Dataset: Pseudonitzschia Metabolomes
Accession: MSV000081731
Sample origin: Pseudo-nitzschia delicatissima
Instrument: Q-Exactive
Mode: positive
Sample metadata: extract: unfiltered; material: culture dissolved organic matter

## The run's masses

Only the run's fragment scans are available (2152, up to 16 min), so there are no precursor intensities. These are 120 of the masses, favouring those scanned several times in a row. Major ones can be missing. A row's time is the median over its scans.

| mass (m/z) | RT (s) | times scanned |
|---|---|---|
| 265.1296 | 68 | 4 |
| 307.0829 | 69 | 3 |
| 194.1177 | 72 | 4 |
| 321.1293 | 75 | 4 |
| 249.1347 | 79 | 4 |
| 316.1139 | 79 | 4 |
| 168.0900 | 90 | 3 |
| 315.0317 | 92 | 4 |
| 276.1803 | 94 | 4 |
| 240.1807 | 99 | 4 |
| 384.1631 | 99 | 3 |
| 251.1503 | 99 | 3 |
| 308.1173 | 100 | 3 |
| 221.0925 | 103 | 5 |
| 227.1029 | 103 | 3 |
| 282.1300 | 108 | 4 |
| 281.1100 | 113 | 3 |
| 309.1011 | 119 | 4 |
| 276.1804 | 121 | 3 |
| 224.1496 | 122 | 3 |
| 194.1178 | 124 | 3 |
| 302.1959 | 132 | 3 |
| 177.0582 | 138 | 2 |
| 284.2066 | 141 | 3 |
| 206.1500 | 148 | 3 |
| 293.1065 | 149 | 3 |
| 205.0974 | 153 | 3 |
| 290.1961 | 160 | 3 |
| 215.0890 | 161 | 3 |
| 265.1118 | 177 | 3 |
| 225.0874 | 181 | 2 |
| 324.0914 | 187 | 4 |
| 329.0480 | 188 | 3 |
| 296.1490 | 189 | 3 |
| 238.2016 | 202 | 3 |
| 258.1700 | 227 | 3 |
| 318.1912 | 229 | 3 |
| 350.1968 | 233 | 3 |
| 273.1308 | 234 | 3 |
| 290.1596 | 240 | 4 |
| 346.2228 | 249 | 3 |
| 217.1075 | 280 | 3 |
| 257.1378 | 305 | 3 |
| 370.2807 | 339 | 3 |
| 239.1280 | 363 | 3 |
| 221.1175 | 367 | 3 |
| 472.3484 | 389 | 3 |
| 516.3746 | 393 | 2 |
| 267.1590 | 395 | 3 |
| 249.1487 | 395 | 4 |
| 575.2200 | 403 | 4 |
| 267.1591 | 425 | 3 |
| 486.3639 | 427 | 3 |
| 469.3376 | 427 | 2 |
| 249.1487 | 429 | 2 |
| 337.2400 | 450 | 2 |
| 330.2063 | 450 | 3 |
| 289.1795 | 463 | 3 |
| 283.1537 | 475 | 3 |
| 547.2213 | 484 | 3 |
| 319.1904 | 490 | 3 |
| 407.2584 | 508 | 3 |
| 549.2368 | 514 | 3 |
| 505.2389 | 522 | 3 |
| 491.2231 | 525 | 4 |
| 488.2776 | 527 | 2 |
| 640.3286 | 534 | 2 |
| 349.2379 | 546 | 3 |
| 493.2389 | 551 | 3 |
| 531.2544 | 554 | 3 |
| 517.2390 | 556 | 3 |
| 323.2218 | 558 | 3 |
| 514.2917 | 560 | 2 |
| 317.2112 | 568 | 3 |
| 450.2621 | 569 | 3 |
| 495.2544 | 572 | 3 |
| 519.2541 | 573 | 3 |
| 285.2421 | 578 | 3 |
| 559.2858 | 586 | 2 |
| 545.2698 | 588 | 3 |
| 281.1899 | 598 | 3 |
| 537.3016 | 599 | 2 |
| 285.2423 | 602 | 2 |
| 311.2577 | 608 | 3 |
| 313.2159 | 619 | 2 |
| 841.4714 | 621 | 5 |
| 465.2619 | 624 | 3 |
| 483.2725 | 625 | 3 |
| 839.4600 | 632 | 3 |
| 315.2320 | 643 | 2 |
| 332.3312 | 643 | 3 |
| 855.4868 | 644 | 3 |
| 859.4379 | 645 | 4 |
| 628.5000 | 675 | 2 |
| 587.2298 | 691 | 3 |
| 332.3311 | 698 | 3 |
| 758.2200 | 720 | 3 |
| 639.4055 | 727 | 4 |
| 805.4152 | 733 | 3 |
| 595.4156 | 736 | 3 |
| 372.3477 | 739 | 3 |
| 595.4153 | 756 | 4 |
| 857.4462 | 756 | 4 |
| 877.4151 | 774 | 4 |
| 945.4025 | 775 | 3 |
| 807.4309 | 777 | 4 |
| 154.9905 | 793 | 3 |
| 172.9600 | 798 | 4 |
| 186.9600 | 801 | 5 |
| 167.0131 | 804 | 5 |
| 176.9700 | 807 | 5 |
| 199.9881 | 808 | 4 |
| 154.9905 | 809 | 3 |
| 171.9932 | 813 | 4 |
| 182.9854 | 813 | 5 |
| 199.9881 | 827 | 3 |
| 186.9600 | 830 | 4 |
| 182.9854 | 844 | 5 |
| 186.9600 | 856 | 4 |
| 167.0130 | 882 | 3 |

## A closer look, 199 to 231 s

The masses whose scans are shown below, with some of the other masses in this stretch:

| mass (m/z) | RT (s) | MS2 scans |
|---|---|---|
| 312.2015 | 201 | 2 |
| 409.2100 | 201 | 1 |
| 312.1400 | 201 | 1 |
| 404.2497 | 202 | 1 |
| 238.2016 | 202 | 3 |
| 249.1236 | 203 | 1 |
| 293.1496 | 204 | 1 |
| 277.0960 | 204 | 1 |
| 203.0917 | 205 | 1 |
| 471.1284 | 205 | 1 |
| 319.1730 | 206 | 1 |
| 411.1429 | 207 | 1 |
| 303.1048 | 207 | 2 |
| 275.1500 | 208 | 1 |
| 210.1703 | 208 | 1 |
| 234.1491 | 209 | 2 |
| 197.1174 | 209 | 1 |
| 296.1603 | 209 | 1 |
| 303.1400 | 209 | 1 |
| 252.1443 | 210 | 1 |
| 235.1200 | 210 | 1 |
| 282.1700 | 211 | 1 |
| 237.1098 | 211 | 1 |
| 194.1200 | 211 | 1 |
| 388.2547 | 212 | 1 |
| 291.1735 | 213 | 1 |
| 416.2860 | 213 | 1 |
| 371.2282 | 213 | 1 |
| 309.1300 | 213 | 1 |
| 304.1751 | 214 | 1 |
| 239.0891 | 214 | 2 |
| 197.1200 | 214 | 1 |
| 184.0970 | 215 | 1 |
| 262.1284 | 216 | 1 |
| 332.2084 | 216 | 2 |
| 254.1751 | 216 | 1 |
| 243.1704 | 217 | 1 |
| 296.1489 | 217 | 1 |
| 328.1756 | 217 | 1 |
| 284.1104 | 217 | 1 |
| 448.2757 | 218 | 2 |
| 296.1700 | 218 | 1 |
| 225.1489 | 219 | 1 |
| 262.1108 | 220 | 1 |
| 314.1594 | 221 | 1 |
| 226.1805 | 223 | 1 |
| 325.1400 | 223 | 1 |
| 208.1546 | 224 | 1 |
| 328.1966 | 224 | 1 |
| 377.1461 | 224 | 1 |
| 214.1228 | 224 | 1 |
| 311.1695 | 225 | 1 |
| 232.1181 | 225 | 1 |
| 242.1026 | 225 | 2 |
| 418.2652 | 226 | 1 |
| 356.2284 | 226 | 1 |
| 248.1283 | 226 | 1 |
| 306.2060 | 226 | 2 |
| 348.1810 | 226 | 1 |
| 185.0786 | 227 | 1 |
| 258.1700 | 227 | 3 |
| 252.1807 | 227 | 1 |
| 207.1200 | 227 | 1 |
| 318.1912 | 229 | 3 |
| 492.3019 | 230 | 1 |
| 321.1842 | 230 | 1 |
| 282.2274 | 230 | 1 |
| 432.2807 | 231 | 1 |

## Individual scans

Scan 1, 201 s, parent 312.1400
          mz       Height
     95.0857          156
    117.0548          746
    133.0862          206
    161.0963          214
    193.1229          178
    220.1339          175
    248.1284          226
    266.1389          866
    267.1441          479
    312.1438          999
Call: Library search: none. No confident formula. Fragments with one fitting formula: 117.0548 C5H9O3+, 95.0857 C7H11+.

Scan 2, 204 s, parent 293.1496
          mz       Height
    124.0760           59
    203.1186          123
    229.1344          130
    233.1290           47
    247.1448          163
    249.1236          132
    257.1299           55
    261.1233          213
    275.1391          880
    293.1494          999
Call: [M+H]+ of C15H20N2O4; best candidate, uncertain: Epiderstatin, CC1CC(C)C(O)=NC1=CC(=O)CC1CC(=O)N=C(O)C1.
Structure candidates for C15H20N2O4 [M+H]+, most likely first: Epiderstatin, CC1CC(C)C(O)=NC1=CC(=O)CC1CC(=O)N=C(O)C1 0.52; CC1(C)CC(=N)C(=C(O)CC2CC(=O)NC(=O)C2)C(=O)C1 0.03; something else 0.45
Assigned peaks: 293.1494 precursor; 275.1391 C15H19N2O3+ (loss of H2O); 261.1233 C14H17N2O3+ (loss of CH4O); 249.1236 C13H17N2O3+ (loss of C2H4O); 247.1448 C14H19N2O2+ (loss of CH2O2); 233.1290 C13H17N2O2+ (loss of C2H4O2); 229.1344 C14H17N2O+ (loss of CH2O2 + H2O); 203.1186 C12H15N2O+ (loss of C3H6O3); 124.0760 C7H10NO+ (loss of C8H11NO3)

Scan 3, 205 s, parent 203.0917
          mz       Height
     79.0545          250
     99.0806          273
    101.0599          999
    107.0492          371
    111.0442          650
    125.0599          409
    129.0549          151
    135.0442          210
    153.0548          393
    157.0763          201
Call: The ion is C9H15O5+.
Assigned peaks: 153.0548 C8H9O3+; 135.0442 C8H7O2+; 129.0549 C6H9O3+ (loss of C3H6O2); 125.0599 C7H9O2+ (loss of C2H6O3); 111.0442 C6H7O2+ (loss of C3H8O3); 107.0492 C7H7O+; 101.0599 C5H9O2+ (loss of C4H6O3); 99.0806 C6H11O+ (loss of C3H4O4); 79.0545 C6H7+ (loss of C3H8O5)

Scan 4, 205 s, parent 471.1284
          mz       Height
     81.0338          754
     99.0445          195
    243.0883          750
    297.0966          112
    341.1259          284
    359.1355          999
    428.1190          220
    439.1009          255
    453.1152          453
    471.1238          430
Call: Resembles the [M+H]+ spectrum of flavin mononucleotide (Cc1cc2nc3c(O)nc(=O)nc-3n(CC(O)C(O)C(O)COP(=O)(O)O)c2cc1C, m/z 457.1119); the precursor differs by +CH2. 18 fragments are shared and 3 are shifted. That gives C18H23N4O9P ([M+H]+). Treat the relationship as a lead only.
Assigned peaks: 471.1238 precursor; 439.1009 C17H20N4O8P+ (loss of CH4O); 243.0883 C12H11N4O2+; 99.0445 C5H7O2+; 81.0338 C5H5O+

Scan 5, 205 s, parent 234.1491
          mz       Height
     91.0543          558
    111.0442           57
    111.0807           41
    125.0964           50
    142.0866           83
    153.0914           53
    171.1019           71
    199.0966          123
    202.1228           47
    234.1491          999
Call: The ion is C14H20NO2+.
Assigned peaks: 234.1491 precursor; 202.1228 C13H16NO+ (loss of CH4O); 153.0914 C9H13O2+ (loss of C5H7N); 142.0866 C7H12NO2+ (loss of C7H8); 125.0964 C8H13O+ (loss of C6H7NO); 111.0807 C7H11O+ (loss of C7H9NO); 111.0442 C6H7O2+ (loss of C8H13N); 91.0543 C7H7+ (loss of C7H13NO2)

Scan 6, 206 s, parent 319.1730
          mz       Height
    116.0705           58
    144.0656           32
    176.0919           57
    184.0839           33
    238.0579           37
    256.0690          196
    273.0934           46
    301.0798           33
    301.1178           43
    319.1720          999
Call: The ion is C13H28NaO7+. This ion alone may not settle the call.

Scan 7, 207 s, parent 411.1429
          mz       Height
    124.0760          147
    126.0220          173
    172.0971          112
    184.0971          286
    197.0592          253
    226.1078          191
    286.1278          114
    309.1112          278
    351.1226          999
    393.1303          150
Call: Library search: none. Candidate ion formulas, none certain: C15H27N2O9S+ 0.57. If right, neutral C15H26N2O9S, [M+H]+. Under C15H27N2O9S+: fragments: 351.1226 C13H23N2O7S+, 309.1112 C11H21N2O6S+, 286.1278 C13H20NO6+, 226.1078 C11H16NO4+, 184.0971 C9H14NO3+, 172.0971 C8H14NO3+, 126.0220 C2H8NO3S+, 124.0760 C7H10NO+. Mass differences fit C2H4O2 to 351.1226.

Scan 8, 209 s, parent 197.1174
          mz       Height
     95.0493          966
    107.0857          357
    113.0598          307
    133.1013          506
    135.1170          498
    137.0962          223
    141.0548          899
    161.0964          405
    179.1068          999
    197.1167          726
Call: Likely formula C11H16O3 ([M+H]+, ion C11H17O3+).
Structure candidates for C11H16O3 [M+H]+, most likely first: Loliolide, CC1(C)CC(O)CC2(C)OC(=O)C=C12 0.18; something else 0.82
Assigned peaks: 197.1167 precursor; 179.1068 C11H15O2+ (loss of H2O); 161.0964 C11H13O+ (loss of 2 H2O); 141.0548 C7H9O3+ (loss of C4H8); 137.0962 C9H13O+ (loss of C2H4O2); 135.1170 C10H15+ (loss of CH2O3); 133.1013 C10H13+ (loss of CH2O2 + H2O); 113.0598 C6H9O2+ (loss of C5H8O); 107.0857 C8H11+ (loss of C3H6O3); 95.0493 C6H7O+ (loss of C5H10O2)

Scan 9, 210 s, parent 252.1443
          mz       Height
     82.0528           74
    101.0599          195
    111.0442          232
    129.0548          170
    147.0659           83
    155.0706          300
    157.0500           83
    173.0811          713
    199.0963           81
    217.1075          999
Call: [M+NH4]+ of C10H18O6; best candidate, uncertain: 6-[2-(2-hydroxyethoxy)ethoxy]-6-oxohexanoic acid, O=C(O)CCCCC(=O)OCCOCCO.
Structure candidates for C10H18O6 [M+NH4]+, most likely first: 6-[2-(2-hydroxyethoxy)ethoxy]-6-oxohexanoic acid, O=C(O)CCCCC(=O)OCCOCCO 0.63; bis(2-hydroxyethyl) hexanedioate, O=C(CCCCC(=O)OCCO)OCCO 0.15; something else 0.22
Assigned peaks: 217.1075 C10H17O5+ (loss of H2O + NH3); 199.0963 C10H15O4+ (loss of 2 H2O + NH3); 173.0811 C8H13O4+; 157.0500 C7H9O4+; 155.0706 C8H11O3+; 147.0659 C6H11O4+ (loss of C4H11NO2); 129.0548 C6H9O3+; 111.0442 C6H7O2+; 101.0599 C5H9O2+ (loss of C5H13NO4)

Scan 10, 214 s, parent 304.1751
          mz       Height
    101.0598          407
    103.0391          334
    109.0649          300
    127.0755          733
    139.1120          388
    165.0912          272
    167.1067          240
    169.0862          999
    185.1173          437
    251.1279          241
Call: Likely formula C14H22O6 ([M+NH4]+, ion C14H26NO6+).
Assigned peaks: 251.1279 C14H19O4+ (loss of 2 H2O + NH3); 185.1173 C10H17O3+ (loss of C4H9NO3); 169.0862 C9H13O3+ (loss of C5H13NO3); 167.1067 C10H15O2+ (loss of C4H11NO4); 165.0912 C10H13O2+; 139.1120 C9H15O+ (loss of C5H11NO5); 127.0755 C7H11O2+ (loss of C7H15NO4); 109.0649 C7H9O+ (loss of C7H17NO5); 103.0391 C4H7O3+; 101.0598 C5H9O2+

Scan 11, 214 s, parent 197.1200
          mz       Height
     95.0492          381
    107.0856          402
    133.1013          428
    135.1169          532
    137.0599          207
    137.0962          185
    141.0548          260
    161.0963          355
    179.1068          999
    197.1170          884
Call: Likely formula C11H16O3 ([M+H]+, ion C11H17O3+).
Structure candidates for C11H16O3 [M+H]+, most likely first: Loliolide, CC1(C)CC(O)CC2(C)OC(=O)C=C12 0.29; something else 0.71
Assigned peaks: 197.1170 precursor; 179.1068 C11H15O2+ (loss of H2O); 161.0963 C11H13O+ (loss of 2 H2O); 141.0548 C7H9O3+ (loss of C4H8); 137.0962 C9H13O+ (loss of C2H4O2); 137.0599 C8H9O2+ (loss of C3H8O); 135.1169 C10H15+ (loss of CH2O3); 133.1013 C10H13+ (loss of CH2O2 + H2O); 107.0856 C8H11+ (loss of C3H6O3); 95.0492 C6H7O+ (loss of C5H10O2)

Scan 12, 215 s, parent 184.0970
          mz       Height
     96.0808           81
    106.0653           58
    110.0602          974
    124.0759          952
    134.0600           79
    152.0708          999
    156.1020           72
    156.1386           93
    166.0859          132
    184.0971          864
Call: Likely formula C9H13NO3 ([M+H]+, ion C9H14NO3+).
Assigned peaks: 184.0971 precursor; 166.0859 C9H12NO2+ (loss of H2O); 156.1020 C8H14NO2+ (loss of CO); 152.0708 C8H10NO2+ (loss of CH4O); 134.0600 C8H8NO+; 124.0759 C7H10NO+ (loss of C2H4O2); 110.0602 C6H8NO+ (loss of C3H6O2); 106.0653 C7H8N+ (loss of C2H6O3); 96.0808 C6H10N+ (loss of C3H4O3)

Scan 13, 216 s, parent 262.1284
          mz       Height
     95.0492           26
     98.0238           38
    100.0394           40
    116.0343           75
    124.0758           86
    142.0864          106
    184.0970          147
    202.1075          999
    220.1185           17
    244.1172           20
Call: Likely formula C11H19NO6 ([M+H]+, ion C11H20NO6+).
Structure candidates for C11H19NO6 [M+H]+, most likely first: CC(=O)OCC(C)(C)C(O)C(=O)NCCC(=O)O (in silico) 0.12; CC(=O)OC(=O)CCNC(=O)C(O)C(C)(C)CO 0.05; something else 0.83
Assigned peaks: 202.1075 C9H16NO4+ (loss of C2H4O2); 184.0970 C9H14NO3+ (loss of C2H6O3); 142.0864 C7H12NO2+ (loss of C4H8O4); 124.0758 C7H10NO+ (loss of C4H10O5); 116.0343 C4H6NO3+ (loss of C7H14O3)

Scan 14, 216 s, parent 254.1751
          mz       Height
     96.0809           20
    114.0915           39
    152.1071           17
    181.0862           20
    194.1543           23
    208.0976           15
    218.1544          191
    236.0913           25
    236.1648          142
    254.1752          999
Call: Likely formula C14H23NO3 ([M+H]+, ion C14H24NO3+).
Assigned peaks: 254.1752 precursor; 236.1648 C14H22NO2+ (loss of H2O); 218.1544 C14H20NO+ (loss of 2 H2O); 194.1543 C12H20NO+ (loss of C2H4O2); 181.0862 C10H13O3+ (loss of C4H11N); 152.1071 C9H14NO+ (loss of C5H10O2); 114.0915 C6H12NO+ (loss of C8H12O2); 96.0809 C6H10N+ (loss of C8H14O3)

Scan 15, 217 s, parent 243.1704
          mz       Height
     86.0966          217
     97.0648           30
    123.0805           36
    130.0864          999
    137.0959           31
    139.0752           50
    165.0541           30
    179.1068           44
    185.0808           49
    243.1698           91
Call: Likely formula C12H22N2O3 ([M+H]+, ion C12H23N2O3+). Class: Carboxylic acids and derivatives.
Assigned peaks: 243.1698 precursor; 179.1068 C11H15O2+; 139.0752 C8H11O2+ (loss of C4H12N2O); 130.0864 C6H12NO2+ (loss of C6H11NO); 86.0966 C5H12N+ (loss of C7H11NO3)

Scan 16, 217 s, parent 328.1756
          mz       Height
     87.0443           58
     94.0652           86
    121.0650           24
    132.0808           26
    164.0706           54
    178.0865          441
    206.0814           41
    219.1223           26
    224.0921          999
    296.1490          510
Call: Ion formula probably C16H26NO6+.
Assigned peaks: 296.1490 C15H22NO5+ (loss of CH4O); 224.0921 C11H14NO4+ (loss of C5H12O2); 178.0865 C10H12NO2+ (loss of C6H14O4); 164.0706 C9H10NO2+ (loss of C7H16O4); 94.0652 C6H8N+; 87.0443 C4H7O2+

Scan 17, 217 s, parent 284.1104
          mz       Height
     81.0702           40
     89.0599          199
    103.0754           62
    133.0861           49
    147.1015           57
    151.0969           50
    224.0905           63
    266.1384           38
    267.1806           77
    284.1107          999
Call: Comes out with scan 13, and together they fit one molecule, C11H19NO6, as [M+H]+ there and [M+Na]+ here. That would make the ion C11H19NNaO6+.
Assigned peaks: 284.1107 precursor; 224.0905 C9H15NNaO4+ (loss of C2H4O2); 151.0969 C6H15O4+ (loss of C5H4NNaO2); 147.1015 C7H15O3+ (loss of C4H4NNaO3); 133.0861 C6H13O3+ (loss of C5H6NNaO3); 103.0754 C5H11O2+ (loss of C6H8NNaO4); 89.0599 C4H9O2+ (loss of C7H10NNaO4); 81.0702 C6H9+

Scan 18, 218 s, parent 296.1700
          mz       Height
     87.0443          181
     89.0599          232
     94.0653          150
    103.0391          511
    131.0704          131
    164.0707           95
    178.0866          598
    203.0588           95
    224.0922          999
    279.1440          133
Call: Ion formula probably C12H26NO7+. The call may need more than this one scan.
Assigned peaks: 279.1440 C12H23O7+ (loss of NH3); 178.0866 C10H12NO2+; 164.0707 C9H10NO2+; 131.0704 C6H11O3+ (loss of C6H15NO4); 103.0391 C4H7O3+ (loss of C8H19NO4); 89.0599 C4H9O2+; 87.0443 C4H7O2+

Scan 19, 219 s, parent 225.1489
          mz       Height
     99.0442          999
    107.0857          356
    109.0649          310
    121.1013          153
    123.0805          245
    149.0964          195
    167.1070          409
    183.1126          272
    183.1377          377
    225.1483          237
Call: The ion is C13H21O3+.
Assigned peaks: 225.1483 precursor; 183.1377 C11H19O2+ (loss of C2H2O); 167.1070 C10H15O2+ (loss of C3H6O); 149.0964 C10H13O+ (loss of C3H8O2); 123.0805 C8H11O+ (loss of C5H10O2); 121.1013 C9H13+ (loss of C4H8O3); 109.0649 C7H9O+ (loss of C6H12O2); 107.0857 C8H11+ (loss of C5H10O3); 99.0442 C5H7O2+ (loss of C8H14O)

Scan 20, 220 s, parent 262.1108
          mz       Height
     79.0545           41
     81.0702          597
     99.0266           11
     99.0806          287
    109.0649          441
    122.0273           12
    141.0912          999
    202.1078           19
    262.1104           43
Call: The ion is C11H20NO4S+.
Assigned peaks: 262.1104 precursor; 141.0912 C8H13O2+ (loss of C3H7NO2S); 109.0649 C7H9O+ (loss of C4H11NO3S); 99.0806 C6H11O+ (loss of C5H9NO3S); 81.0702 C6H9+ (loss of C5H11NO4S); 79.0545 C6H7+ (loss of C5H13NO4S)

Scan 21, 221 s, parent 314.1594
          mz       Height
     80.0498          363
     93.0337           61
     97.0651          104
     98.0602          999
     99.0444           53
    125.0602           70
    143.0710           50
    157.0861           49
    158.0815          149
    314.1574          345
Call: The ion is C15H24NO6+.
Assigned peaks: 314.1574 precursor; 158.0815 C7H12NO3+ (loss of C8H12O3); 157.0861 C8H13O3+ (loss of C7H11NO3); 143.0710 C7H11O3+ (loss of C8H13NO3); 125.0602 C7H9O2+ (loss of C8H15NO4); 99.0444 C5H7O2+; 98.0602 C5H8NO+; 97.0651 C6H9O+; 93.0337 C6H5O+; 80.0498 C5H6N+

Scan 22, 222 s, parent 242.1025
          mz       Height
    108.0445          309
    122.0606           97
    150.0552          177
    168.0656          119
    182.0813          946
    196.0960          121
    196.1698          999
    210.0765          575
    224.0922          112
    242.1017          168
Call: Ion formula probably C11H16NO5+. This ion alone may not settle the call.
Assigned peaks: 242.1017 precursor; 224.0922 C11H14NO4+ (loss of H2O); 210.0765 C10H12NO4+ (loss of CH4O); 182.0813 C9H12NO3+ (loss of C2H4O2); 168.0656 C8H10NO3+ (loss of C3H6O2); 150.0552 C8H8NO2+ (loss of C3H8O3); 122.0606 C7H8NO+ (loss of C4H8O4); 108.0445 C6H6NO+ (loss of C5H10O4)

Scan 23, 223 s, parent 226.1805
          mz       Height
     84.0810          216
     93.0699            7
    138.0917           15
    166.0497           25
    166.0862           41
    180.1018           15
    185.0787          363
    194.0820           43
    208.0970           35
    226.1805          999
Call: Ion formula probably C13H24NO2+. The call may need more than this one scan.

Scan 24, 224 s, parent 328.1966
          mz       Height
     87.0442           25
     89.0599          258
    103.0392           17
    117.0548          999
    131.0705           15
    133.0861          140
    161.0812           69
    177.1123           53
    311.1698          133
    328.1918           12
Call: [M+NH4]+ of C13H26O8, probably COC(=O)COCCOCCOCCOCCOCCO.
Structure candidates for C13H26O8 [M+NH4]+, most likely first: COC(=O)COCCOCCOCCOCCOCCO 0.73; something else 0.27
Assigned peaks: 311.1698 C13H27O8+ (loss of NH3); 177.1123 C8H17O4+ (piece *CCOCCOCCOCCO); 161.0812 C7H13O4+; 133.0861 C6H13O3+ (piece *CCOCCOCCO); 117.0548 C5H9O3+; 89.0599 C4H9O2+ (piece *CCOCCO)

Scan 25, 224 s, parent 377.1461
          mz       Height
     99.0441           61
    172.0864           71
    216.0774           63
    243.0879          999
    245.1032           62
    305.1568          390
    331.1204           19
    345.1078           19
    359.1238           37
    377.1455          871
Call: [M+H]+ of C17H20N4O6: Riboflavin, Cc1cc2nc3c(=O)[nH]c(=O)nc-3n(CC(O)C(O)C(O)CO)c2cc1C, or an isomer much like it.
Structure candidates for C17H20N4O6 [M+H]+, most likely first: Riboflavin, Cc1cc2nc3c(=O)[nH]c(=O)nc-3n(CC(O)C(O)C(O)CO)c2cc1C 0.43; Cc1cc2nc3[nH]c(=O)n(CC(O)C(O)C(O)CO)c(=O)c3nc2cc1C 0.08; Cc1cccc2c1nc1c(=O)n(C)c(=O)nc-1n2CC(O)C(O)C(O)CO 0.06; Cc1cc2nc(-c3nnco3)c(=O)n(CC(O)C(O)C(O)CO)c2cc1C 0.05; something else 0.38
Assigned peaks: 377.1455 precursor; 245.1032 C12H13N4O2+ (loss of C5H8O4); 243.0879 C12H11N4O2+ (loss of C5H10O4); 216.0774 C11H10N3O2+ (loss of C6H11NO4); 172.0864 C10H10N3+; 99.0441 C5H7O2+

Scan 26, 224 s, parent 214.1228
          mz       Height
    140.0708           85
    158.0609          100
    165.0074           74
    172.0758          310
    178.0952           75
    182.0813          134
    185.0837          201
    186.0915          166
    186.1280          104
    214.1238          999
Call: The ion is C14H16NO+.
Structure candidates for C14H15NO [M+H]+, most likely first: 5,6,7,8,9,10-hexahydrocyclohepta[b]quinolin-11-one, O=c1c2c([nH]c3ccccc13)CCCCC2 0.20; 5-methyl-2,3,4,10-tetrahydro-1H-acridin-9-one, Cc1cccc2c(=O)c3c([nH]c12)CCCC3 0.08; something else 0.72
Assigned peaks: 214.1238 precursor; 186.1280 C13H16N+ (loss of CO); 186.0915 C12H12NO+ (loss of C2H4); 185.0837 C12H11NO+•; 172.0758 C11H10NO+ (loss of C3H6); 158.0609 C10H8NO+ (loss of C4H8)

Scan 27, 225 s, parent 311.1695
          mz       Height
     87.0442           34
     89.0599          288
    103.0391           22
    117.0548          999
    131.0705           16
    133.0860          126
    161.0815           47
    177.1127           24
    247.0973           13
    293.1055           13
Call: Comes out with scan 24, and the two masses fit one molecule, C13H26O8, as [M+NH4]+ there and [M+H]+ here. That would make the ion C13H27O8+.
Assigned peaks: 161.0815 C7H13O4+ (loss of C6H14O4); 133.0860 C6H13O3+ (loss of C7H14O5); 117.0548 C5H9O3+ (loss of C8H18O5); 89.0599 C4H9O2+

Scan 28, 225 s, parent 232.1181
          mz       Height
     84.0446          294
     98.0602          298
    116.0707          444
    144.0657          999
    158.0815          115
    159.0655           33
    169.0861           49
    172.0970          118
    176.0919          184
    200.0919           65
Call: Likely formula C10H17NO5 ([M+H]+, ion C10H18NO5+).
Assigned peaks: 200.0919 C9H14NO4+ (loss of CH4O); 176.0919 C7H14NO4+ (loss of C3H4O); 172.0970 C8H14NO3+ (loss of C2H4O2); 169.0861 C9H13O3+ (loss of CH5NO2); 158.0815 C7H12NO3+ (loss of C3H6O2); 144.0657 C6H10NO3+ (loss of C4H8O2); 116.0707 C5H10NO2+ (loss of C5H8O3); 98.0602 C5H8NO+ (loss of C5H10O4); 84.0446 C4H6NO+ (loss of C6H12O4)

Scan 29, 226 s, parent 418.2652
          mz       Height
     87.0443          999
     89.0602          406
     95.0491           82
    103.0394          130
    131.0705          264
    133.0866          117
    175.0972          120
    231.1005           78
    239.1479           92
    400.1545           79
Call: Ion formula probably C17H40NO10+.
Assigned peaks: 175.0972 C8H15O4+; 133.0866 C6H13O3+; 131.0705 C6H11O3+; 103.0394 C4H7O3+; 95.0491 C6H7O+; 89.0602 C4H9O2+; 87.0443 C4H7O2+

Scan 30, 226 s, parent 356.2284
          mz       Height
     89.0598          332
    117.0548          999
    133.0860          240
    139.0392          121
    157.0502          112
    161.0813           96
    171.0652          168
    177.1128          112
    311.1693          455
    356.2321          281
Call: Likely formula C15H30O8 ([M+NH4]+, ion C15H34NO8+).
Assigned peaks: 356.2321 precursor; 311.1693 C13H27O8+ (loss of C2H7N); 177.1128 C8H17O4+ (loss of C7H17NO4); 171.0652 C8H11O4+; 161.0813 C7H13O4+; 157.0502 C7H9O4+; 139.0392 C7H7O3+; 133.0860 C6H13O3+; 117.0548 C5H9O3+; 89.0598 C4H9O2+

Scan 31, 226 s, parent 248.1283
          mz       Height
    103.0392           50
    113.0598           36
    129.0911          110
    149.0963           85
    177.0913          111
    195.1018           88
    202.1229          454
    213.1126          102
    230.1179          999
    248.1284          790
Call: Likely formula C14H17NO3 ([M+H]+, ion C14H18NO3+).
Assigned peaks: 248.1284 precursor; 230.1179 C14H16NO2+ (loss of H2O); 202.1229 C13H16NO+ (loss of CH2O2); 195.1018 C11H15O3+ (loss of C3H3N); 177.0913 C11H13O2+ (loss of C3H5NO); 149.0963 C10H13O+ (loss of C4H5NO2); 129.0911 C7H13O2+ (loss of C7H5NO); 103.0392 C4H7O3+ (loss of C10H11N)

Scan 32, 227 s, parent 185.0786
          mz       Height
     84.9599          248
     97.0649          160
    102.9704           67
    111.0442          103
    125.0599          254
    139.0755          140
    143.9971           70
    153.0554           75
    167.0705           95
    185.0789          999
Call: The ion is C7H14NaO4+. This ion alone may not settle the call.

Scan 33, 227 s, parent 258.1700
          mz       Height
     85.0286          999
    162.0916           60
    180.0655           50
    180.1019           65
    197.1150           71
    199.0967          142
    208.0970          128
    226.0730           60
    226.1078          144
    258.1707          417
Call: acylcarnitine; CAR 6:1; C13H23NO4; [M+H]+.
Assigned peaks: 258.1707 precursor; 199.0967 C10H15O4+ (loss of C3H9N); 180.1019 C10H14NO2+; 162.0916 C10H12NO+; 85.0286 C4H5O2+ (loss of C9H19NO2)

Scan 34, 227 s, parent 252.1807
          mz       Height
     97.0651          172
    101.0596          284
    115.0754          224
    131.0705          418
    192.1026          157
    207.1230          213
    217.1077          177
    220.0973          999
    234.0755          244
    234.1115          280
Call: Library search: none. No confident formula. Mass differences fit C2H7N to 207.1230.

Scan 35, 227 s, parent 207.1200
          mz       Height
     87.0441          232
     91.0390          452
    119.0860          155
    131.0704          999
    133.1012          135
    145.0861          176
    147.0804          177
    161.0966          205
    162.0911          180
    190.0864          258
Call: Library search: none. No confident formula. Fragments with one fitting formula: 133.1012 C10H13+, 131.0704 C6H11O3+, 119.0860 C9H11+.

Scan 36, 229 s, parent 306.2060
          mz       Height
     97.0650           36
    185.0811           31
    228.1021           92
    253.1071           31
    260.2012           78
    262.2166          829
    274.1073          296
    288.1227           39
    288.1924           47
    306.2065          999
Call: The ion is C18H28NO3+.
Assigned peaks: 306.2065 precursor; 262.2166 C17H28NO+ (loss of CO2); 260.2012 C17H26NO+ (loss of CH2O2); 97.0650 C6H9O+

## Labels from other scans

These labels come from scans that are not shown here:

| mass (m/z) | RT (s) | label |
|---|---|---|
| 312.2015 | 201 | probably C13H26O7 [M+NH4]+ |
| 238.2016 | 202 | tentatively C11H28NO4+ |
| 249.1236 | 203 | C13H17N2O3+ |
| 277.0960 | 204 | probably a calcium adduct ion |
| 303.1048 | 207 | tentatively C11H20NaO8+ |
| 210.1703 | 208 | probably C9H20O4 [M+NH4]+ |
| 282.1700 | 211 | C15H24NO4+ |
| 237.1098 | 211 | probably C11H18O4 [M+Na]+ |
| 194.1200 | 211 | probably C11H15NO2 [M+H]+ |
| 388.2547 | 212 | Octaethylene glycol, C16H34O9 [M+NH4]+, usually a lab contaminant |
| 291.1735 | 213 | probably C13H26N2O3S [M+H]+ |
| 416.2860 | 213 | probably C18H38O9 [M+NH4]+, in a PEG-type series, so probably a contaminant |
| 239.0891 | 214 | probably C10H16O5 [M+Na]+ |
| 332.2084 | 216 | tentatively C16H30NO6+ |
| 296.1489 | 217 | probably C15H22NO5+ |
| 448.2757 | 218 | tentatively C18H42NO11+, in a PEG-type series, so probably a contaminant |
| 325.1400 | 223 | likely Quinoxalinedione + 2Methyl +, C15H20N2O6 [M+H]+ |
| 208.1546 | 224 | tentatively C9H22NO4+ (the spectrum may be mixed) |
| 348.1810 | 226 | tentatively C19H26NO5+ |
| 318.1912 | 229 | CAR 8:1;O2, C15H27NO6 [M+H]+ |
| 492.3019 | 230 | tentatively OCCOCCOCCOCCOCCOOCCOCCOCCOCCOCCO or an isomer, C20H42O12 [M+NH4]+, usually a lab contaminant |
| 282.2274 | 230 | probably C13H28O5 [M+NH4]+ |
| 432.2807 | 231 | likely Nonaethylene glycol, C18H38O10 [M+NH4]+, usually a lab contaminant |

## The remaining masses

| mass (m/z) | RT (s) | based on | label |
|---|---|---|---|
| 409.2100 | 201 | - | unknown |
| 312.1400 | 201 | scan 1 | unknown |
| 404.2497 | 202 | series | probably an ethoxylated polymer, in a series with steps of C2H4O |
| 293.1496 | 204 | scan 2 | tentatively Epiderstatin, C15H20N2O4 [M+H]+ |
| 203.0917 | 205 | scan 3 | C9H15O5+ |
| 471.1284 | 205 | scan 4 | probably C18H23N4O9P [M+H]+ |
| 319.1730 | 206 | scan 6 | probably C13H28NaO7+ |
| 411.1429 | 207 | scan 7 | unknown |
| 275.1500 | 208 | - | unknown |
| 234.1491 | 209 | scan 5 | C14H20NO2+ |
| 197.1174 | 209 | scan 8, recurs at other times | probably C11H16O3 [M+H]+ (perhaps background, or a peak's tail) |
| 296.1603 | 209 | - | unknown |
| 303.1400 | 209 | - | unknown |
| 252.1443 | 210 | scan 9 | tentatively 6-[2-(2-hydroxyethoxy)ethoxy]-6-oxohexanoic acid, C10H18O6 [M+NH4]+, usually a lab contaminant |
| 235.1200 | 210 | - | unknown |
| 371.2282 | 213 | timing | probably [M+H]+ of the molecule that gives 388.2547 (Octaethylene glycol), usually a lab contaminant |
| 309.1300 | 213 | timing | probably [M+Na]+ of the molecule that gives 304.1751 (C14H22O6) |
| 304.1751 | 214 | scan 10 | probably C14H22O6 [M+NH4]+ |
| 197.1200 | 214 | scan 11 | probably C11H16O3 [M+H]+ |
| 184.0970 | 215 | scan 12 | probably C9H13NO3 [M+H]+ |
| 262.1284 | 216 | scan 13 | probably C11H19NO6 [M+H]+ |
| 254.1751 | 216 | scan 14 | probably C14H23NO3 [M+H]+ |
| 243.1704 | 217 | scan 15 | probably C12H22N2O3 [M+H]+ |
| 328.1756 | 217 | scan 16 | tentatively C16H26NO6+ |
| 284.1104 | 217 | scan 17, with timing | probably [M+Na]+ of the molecule that gives 262.1284 (C11H19NO6) |
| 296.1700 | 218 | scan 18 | tentatively C12H26NO7+ |
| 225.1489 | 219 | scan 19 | C13H21O3+ |
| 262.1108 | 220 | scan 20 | C11H20NO4S+ |
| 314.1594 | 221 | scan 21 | C15H24NO6+ |
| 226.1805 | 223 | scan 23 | tentatively C13H24NO2+ |
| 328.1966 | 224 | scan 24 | likely COC(=O)COCCOCCOCCOCCOCCO, C13H26O8 [M+NH4]+, usually a lab contaminant |
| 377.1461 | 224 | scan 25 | Riboflavin or an isomer, C17H20N4O6 [M+H]+ |
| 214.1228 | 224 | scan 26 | C14H16NO+ |
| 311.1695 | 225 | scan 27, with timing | probably [M+H]+ of the molecule that gives 328.1966 (likely COC(=O)COCCOCCOCCOCCOCCO), usually a lab contaminant |
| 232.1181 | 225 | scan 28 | probably C10H17NO5 [M+H]+ |
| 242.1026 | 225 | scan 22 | tentatively C11H16NO5+ |
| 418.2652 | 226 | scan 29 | tentatively C17H40NO10+ |
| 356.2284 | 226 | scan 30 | probably C15H30O8 [M+NH4]+ |
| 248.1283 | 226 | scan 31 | probably C14H17NO3 [M+H]+ |
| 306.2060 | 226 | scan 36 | C18H28NO3+ |
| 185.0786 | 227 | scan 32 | probably C7H14NaO4+ |
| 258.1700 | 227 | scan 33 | CAR 6:1, C13H23NO4 [M+H]+ |
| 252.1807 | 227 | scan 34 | unknown |
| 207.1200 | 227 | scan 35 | unknown |
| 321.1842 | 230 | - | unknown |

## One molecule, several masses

- At 212 s, 2 masses probably come from one molecule, Octaethylene glycol (C16H34O9), usually a lab contaminant: 388.2547 [M+NH4]+ and 371.2282 [M+H]+.
- At 214 s, 2 masses probably come from one molecule, C14H22O6: 304.1751 [M+NH4]+ and 309.1300 [M+Na]+.
- At 216 s, 2 masses probably come from one molecule, C11H19NO6: 262.1284 [M+H]+ and 284.1104 [M+Na]+.
- At 224 s, 2 masses probably come from one molecule, likely COC(=O)COCCOCCOCCOCCOCCO (C13H26O8), usually a lab contaminant: 328.1966 [M+NH4]+ and 311.1695 [M+H]+.